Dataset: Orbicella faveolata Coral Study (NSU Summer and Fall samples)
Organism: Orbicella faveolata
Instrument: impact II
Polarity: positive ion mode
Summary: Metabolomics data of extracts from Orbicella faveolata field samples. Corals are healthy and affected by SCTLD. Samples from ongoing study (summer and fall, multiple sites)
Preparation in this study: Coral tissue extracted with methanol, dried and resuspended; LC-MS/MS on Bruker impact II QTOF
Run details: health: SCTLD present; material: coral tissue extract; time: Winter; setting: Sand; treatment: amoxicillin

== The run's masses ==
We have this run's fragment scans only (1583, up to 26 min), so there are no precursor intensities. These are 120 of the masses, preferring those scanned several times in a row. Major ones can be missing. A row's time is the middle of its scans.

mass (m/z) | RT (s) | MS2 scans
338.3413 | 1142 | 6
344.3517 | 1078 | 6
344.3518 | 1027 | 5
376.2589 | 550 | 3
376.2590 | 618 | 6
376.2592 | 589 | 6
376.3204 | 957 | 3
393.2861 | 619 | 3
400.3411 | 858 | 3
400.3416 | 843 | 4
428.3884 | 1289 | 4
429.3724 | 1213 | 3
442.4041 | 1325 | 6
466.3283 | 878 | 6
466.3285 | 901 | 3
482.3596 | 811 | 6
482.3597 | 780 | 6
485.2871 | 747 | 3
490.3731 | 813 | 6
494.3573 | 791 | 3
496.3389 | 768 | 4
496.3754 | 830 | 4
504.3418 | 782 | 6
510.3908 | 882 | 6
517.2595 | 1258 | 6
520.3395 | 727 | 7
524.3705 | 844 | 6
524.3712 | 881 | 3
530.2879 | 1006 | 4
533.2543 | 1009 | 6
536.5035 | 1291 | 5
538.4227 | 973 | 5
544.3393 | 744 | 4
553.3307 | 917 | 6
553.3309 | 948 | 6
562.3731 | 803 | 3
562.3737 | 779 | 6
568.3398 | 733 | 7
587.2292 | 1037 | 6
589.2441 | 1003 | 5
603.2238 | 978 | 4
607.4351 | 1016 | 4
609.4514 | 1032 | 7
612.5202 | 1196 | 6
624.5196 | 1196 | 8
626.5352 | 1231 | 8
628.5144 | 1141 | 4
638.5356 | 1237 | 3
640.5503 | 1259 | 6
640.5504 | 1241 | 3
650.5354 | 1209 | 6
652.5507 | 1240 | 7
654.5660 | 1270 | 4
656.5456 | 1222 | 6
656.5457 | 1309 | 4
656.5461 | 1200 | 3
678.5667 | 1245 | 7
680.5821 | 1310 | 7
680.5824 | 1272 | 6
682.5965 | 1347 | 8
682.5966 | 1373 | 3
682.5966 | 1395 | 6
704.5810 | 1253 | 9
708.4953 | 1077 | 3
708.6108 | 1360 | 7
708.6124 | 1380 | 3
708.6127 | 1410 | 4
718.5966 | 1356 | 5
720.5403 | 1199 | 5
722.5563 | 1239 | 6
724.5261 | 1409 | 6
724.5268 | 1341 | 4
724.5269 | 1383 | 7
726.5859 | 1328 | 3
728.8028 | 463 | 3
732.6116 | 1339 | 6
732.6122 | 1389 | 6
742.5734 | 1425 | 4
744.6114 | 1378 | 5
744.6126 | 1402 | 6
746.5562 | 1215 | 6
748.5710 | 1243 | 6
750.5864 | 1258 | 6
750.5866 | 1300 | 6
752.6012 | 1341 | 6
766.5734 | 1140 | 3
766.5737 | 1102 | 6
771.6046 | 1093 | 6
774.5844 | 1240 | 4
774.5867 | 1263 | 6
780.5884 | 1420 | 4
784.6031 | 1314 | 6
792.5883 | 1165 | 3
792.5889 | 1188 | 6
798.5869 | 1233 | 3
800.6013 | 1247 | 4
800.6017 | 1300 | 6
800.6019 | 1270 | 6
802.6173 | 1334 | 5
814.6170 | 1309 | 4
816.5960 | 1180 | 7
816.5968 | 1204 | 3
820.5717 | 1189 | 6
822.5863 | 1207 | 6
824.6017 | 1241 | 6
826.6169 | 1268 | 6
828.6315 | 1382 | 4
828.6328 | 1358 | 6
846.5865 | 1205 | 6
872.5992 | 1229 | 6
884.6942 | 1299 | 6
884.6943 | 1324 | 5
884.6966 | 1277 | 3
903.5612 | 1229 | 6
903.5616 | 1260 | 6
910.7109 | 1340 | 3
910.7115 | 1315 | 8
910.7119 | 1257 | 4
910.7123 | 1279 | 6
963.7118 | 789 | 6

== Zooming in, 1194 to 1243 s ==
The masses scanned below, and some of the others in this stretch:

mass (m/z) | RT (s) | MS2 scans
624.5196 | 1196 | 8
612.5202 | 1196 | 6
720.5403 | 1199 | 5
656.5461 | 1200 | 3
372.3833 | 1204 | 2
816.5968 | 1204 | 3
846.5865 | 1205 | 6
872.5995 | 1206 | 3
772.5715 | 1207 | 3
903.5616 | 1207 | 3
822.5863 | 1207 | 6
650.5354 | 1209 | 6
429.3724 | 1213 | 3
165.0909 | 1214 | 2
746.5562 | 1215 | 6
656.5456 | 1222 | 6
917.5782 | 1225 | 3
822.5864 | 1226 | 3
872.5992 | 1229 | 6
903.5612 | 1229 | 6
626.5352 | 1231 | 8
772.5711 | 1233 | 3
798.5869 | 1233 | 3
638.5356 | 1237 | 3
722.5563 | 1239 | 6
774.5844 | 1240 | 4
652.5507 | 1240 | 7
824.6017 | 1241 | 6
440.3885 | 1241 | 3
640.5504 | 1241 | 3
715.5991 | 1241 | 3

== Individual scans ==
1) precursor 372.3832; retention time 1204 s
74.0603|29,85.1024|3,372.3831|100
C23H50NO2+; most likely C23H49NO2 as [M+H]+. No structure assigned.
Annotated peaks:
- 372.3831 = precursor
- 74.0603 = C3H8NO+

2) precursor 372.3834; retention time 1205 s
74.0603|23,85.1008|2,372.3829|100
C23H50NO2+; most likely C23H49NO2 as [M+H]+. No structure assigned.
Annotated peaks:
- 372.3829 = precursor
- 85.1008 = C6H13+
- 74.0603 = C3H8NO+

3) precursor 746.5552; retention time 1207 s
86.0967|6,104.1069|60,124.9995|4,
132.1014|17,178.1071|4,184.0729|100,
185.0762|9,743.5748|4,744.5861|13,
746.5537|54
By mass alone: 104.1069 C5H14NO+, 86.0967 C5H12N+.

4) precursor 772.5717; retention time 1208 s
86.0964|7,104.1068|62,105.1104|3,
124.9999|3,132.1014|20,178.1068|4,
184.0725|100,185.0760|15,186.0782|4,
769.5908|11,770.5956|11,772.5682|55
By mass alone: 104.1068 C5H14NO+, 86.0964 C5H12N+.

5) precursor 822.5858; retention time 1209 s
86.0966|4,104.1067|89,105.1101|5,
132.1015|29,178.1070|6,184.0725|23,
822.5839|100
Tentative composition C50H80NO8+.
Annotated peaks:
- 822.5839 = precursor
- 178.1070 = C7H16NO4+
- 132.1015 = C6H14NO2+
- 104.1067 = C5H14NO+
- 86.0966 = C5H12N+

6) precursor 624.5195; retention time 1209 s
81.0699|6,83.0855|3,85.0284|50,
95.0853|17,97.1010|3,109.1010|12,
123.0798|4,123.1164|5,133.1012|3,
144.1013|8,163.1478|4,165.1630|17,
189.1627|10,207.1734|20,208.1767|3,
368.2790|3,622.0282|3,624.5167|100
By mass alone: 163.1478 C12H19+, 133.1012 C10H13+, 123.1164 C9H15+, 109.1010 C8H13+, 97.1010 C7H13+, 95.0853 C7H11+, 85.0284 C4H5O2+, 83.0855 C6H11+, 81.0699 C6H9+.

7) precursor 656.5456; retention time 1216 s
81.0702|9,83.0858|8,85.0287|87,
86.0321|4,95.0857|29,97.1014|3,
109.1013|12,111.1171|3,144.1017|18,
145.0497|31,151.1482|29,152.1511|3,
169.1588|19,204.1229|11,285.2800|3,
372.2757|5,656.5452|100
By mass alone: 169.1588 C11H21O+, 151.1482 C11H19+, 145.0497 C6H9O4+, 144.1017 C7H14NO2+, 109.1013 C8H13+, 95.0857 C7H11+, 85.0287 C4H5O2+, 83.0858 C6H11+, 81.0702 C6H9+.

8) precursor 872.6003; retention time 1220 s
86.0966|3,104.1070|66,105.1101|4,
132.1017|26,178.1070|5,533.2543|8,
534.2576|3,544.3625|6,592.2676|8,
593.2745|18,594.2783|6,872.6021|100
Tentative composition C54H82NO8+.
Annotated peaks:
- 872.6021 = precursor
- 544.3625 = C32H50NO6+
- 533.2543 = C32H37O7+
- 178.1070 = C7H16NO4+
- 132.1017 = C6H14NO2+
- 104.1070 = C5H14NO+
- 86.0966 = C5H12N+

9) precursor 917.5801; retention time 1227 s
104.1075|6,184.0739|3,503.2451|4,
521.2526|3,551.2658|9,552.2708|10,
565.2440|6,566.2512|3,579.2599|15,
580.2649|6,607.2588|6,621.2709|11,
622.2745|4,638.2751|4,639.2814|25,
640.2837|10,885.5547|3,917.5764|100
Tentative composition C56H77N4O7+. Class: Tetrapyrroles and derivatives. A better scan would help confirm this.
Annotated peaks:
- 917.5764 = precursor
- 885.5547 = C55H73N4O6+ (loss of CH4O)
- 639.2814 = C36H39N4O7+
- 638.2751 = C36H38N4O7+•
- 621.2709 = C36H37N4O6+
- 607.2588 = C37H37NO7+•
- 579.2599 = C34H35N4O5+
- 566.2512 = C33H34N4O5+•
- 565.2440 = C33H33N4O5+
- 552.2708 = C30H38N3O7+
- 551.2658 = C33H35N4O4+
- 521.2526 = C31H37O7+
- 503.2451 = C32H31N4O2+
- 104.1075 = C5H14NO+
Possible structures for C56H76N4O7 [M+H]+ (probability):
- C=Cc1c(C)c2cc3nc(c4c5nc(cc6[nH]c(cc1[nH]2)c(C)c6CC)C(C)=C5C(=O)OC4(OC)C(=O)OC)C(CCC(=O)OCC=C(C)CCCC(C)CCCC(C)CCCC(C)C)C3C, p=0.26
- C=Cc1c2[nH]c(c1C)C=C1N=C(C(=C(O)C(=O)OC)C3=NC(=CC4=NC(=C2)C(C)=C4CC)C(C)=C3C(=O)OC)C(CCC(=O)OCC=C(C)CCCC(C)CCCC(C)CCCC(C)C)C1C, p=0.17
- not listed, p=0.57

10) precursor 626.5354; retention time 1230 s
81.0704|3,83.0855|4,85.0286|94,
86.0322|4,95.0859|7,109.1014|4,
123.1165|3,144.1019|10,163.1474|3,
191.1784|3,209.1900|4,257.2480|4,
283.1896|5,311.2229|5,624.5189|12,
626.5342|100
Tentative formulas, best first: C37H72NO6+, score 0.63. Assuming C37H72NO6+: peaks explained: 311.2229 C18H31O4+, 283.1896 C16H27O4+, 109.1014 C8H13+, 95.0859 C7H11+, 85.0286 C4H5O2+, 83.0855 C6H11+.

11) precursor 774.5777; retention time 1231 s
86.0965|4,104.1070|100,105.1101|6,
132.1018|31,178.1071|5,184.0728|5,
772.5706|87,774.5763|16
Tentative composition C46H78NO8+.

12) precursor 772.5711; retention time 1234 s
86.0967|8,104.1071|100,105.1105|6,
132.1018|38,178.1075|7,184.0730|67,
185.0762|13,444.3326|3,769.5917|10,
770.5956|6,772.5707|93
By mass alone: 132.1018 C6H14NO2+, 104.1071 C5H14NO+, 86.0967 C5H12N+. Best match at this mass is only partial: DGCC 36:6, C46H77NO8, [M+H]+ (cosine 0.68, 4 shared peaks).

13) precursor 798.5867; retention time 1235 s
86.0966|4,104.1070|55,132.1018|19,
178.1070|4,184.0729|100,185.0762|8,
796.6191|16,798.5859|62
By mass alone: 132.1018 C6H14NO2+, 104.1070 C5H14NO+. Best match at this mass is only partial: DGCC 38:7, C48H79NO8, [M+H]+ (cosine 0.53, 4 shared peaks).

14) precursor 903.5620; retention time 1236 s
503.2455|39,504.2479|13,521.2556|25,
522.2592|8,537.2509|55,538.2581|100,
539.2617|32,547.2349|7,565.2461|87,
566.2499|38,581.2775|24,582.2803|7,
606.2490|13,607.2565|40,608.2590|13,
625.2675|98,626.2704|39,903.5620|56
Tentatively C=Cc1c(C)c2cc3nc(c4c5nc(cc6[nH]c(cc1[nH]2)c(C)c6CC)C(C)=C5C(=O)OC4(O)C(=O)OC)C(CCC(=O)OCC=C(C)CCCC(C)CCCC(C)CCCC(C)C)C3C or a related isomer (C55H74N4O7, [M+H]+). Class: Tetrapyrroles and derivatives.
Annotated peaks:
- 903.5620 = precursor
- 625.2675 = C35H37N4O7+
- 607.2565 = C35H35N4O6+
- 606.2490 = C37H36NO7+
- 547.2349 = C33H31N4O4+
- 538.2581 = C34H36NO5+
- 537.2509 = C32H33N4O4+
- 521.2556 = C32H33N4O3+

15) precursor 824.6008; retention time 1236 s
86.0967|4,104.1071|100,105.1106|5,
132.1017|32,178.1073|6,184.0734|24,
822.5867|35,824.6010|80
Tentative composition C50H82NO8+.
Annotated peaks:
- 824.6010 = precursor
- 178.1073 = C7H16NO4+
- 132.1017 = C6H14NO2+
- 104.1071 = C5H14NO+
- 86.0967 = C5H12N+

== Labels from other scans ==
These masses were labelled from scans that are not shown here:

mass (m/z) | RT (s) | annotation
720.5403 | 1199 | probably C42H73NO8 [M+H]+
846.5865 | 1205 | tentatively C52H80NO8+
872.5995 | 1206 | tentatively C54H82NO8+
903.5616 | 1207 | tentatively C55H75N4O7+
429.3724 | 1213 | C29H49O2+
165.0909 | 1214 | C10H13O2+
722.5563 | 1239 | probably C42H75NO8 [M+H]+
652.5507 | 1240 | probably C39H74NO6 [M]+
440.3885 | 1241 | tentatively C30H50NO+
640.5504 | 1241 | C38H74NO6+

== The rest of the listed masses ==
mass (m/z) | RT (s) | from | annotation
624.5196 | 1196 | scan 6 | unlabelled
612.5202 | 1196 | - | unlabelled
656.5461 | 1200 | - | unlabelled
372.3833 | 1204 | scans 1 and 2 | probably C23H49NO2 [M+H]+
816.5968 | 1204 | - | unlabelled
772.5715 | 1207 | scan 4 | unlabelled
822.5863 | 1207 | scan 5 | tentatively C50H80NO8+
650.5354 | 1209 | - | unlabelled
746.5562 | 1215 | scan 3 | unlabelled
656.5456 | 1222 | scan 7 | unlabelled
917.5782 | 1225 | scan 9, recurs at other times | tentatively C56H77N4O7+ (perhaps background, or a peak's tail)
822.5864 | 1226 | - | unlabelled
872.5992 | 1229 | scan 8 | tentatively C54H82NO8+
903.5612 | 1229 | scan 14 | tentatively C=Cc1c(C)c2cc3nc(c4c5nc(cc6[nH]c(cc1[nH]2)c(C)c6CC)C(C)=C5C(=O)OC4(O)C(=O)OC)C(CCC(=O)OCC=C(C)CCCC(C)CCCC(C)CCCC(C)C)C3C or an isomer, C55H74N4O7 [M+H]+
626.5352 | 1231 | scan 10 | unlabelled
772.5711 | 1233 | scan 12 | unlabelled
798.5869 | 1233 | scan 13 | unlabelled
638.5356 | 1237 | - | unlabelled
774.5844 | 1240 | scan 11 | perhaps an isotope peak of C46H78NO8+
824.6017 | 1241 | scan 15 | tentatively C50H82NO8+
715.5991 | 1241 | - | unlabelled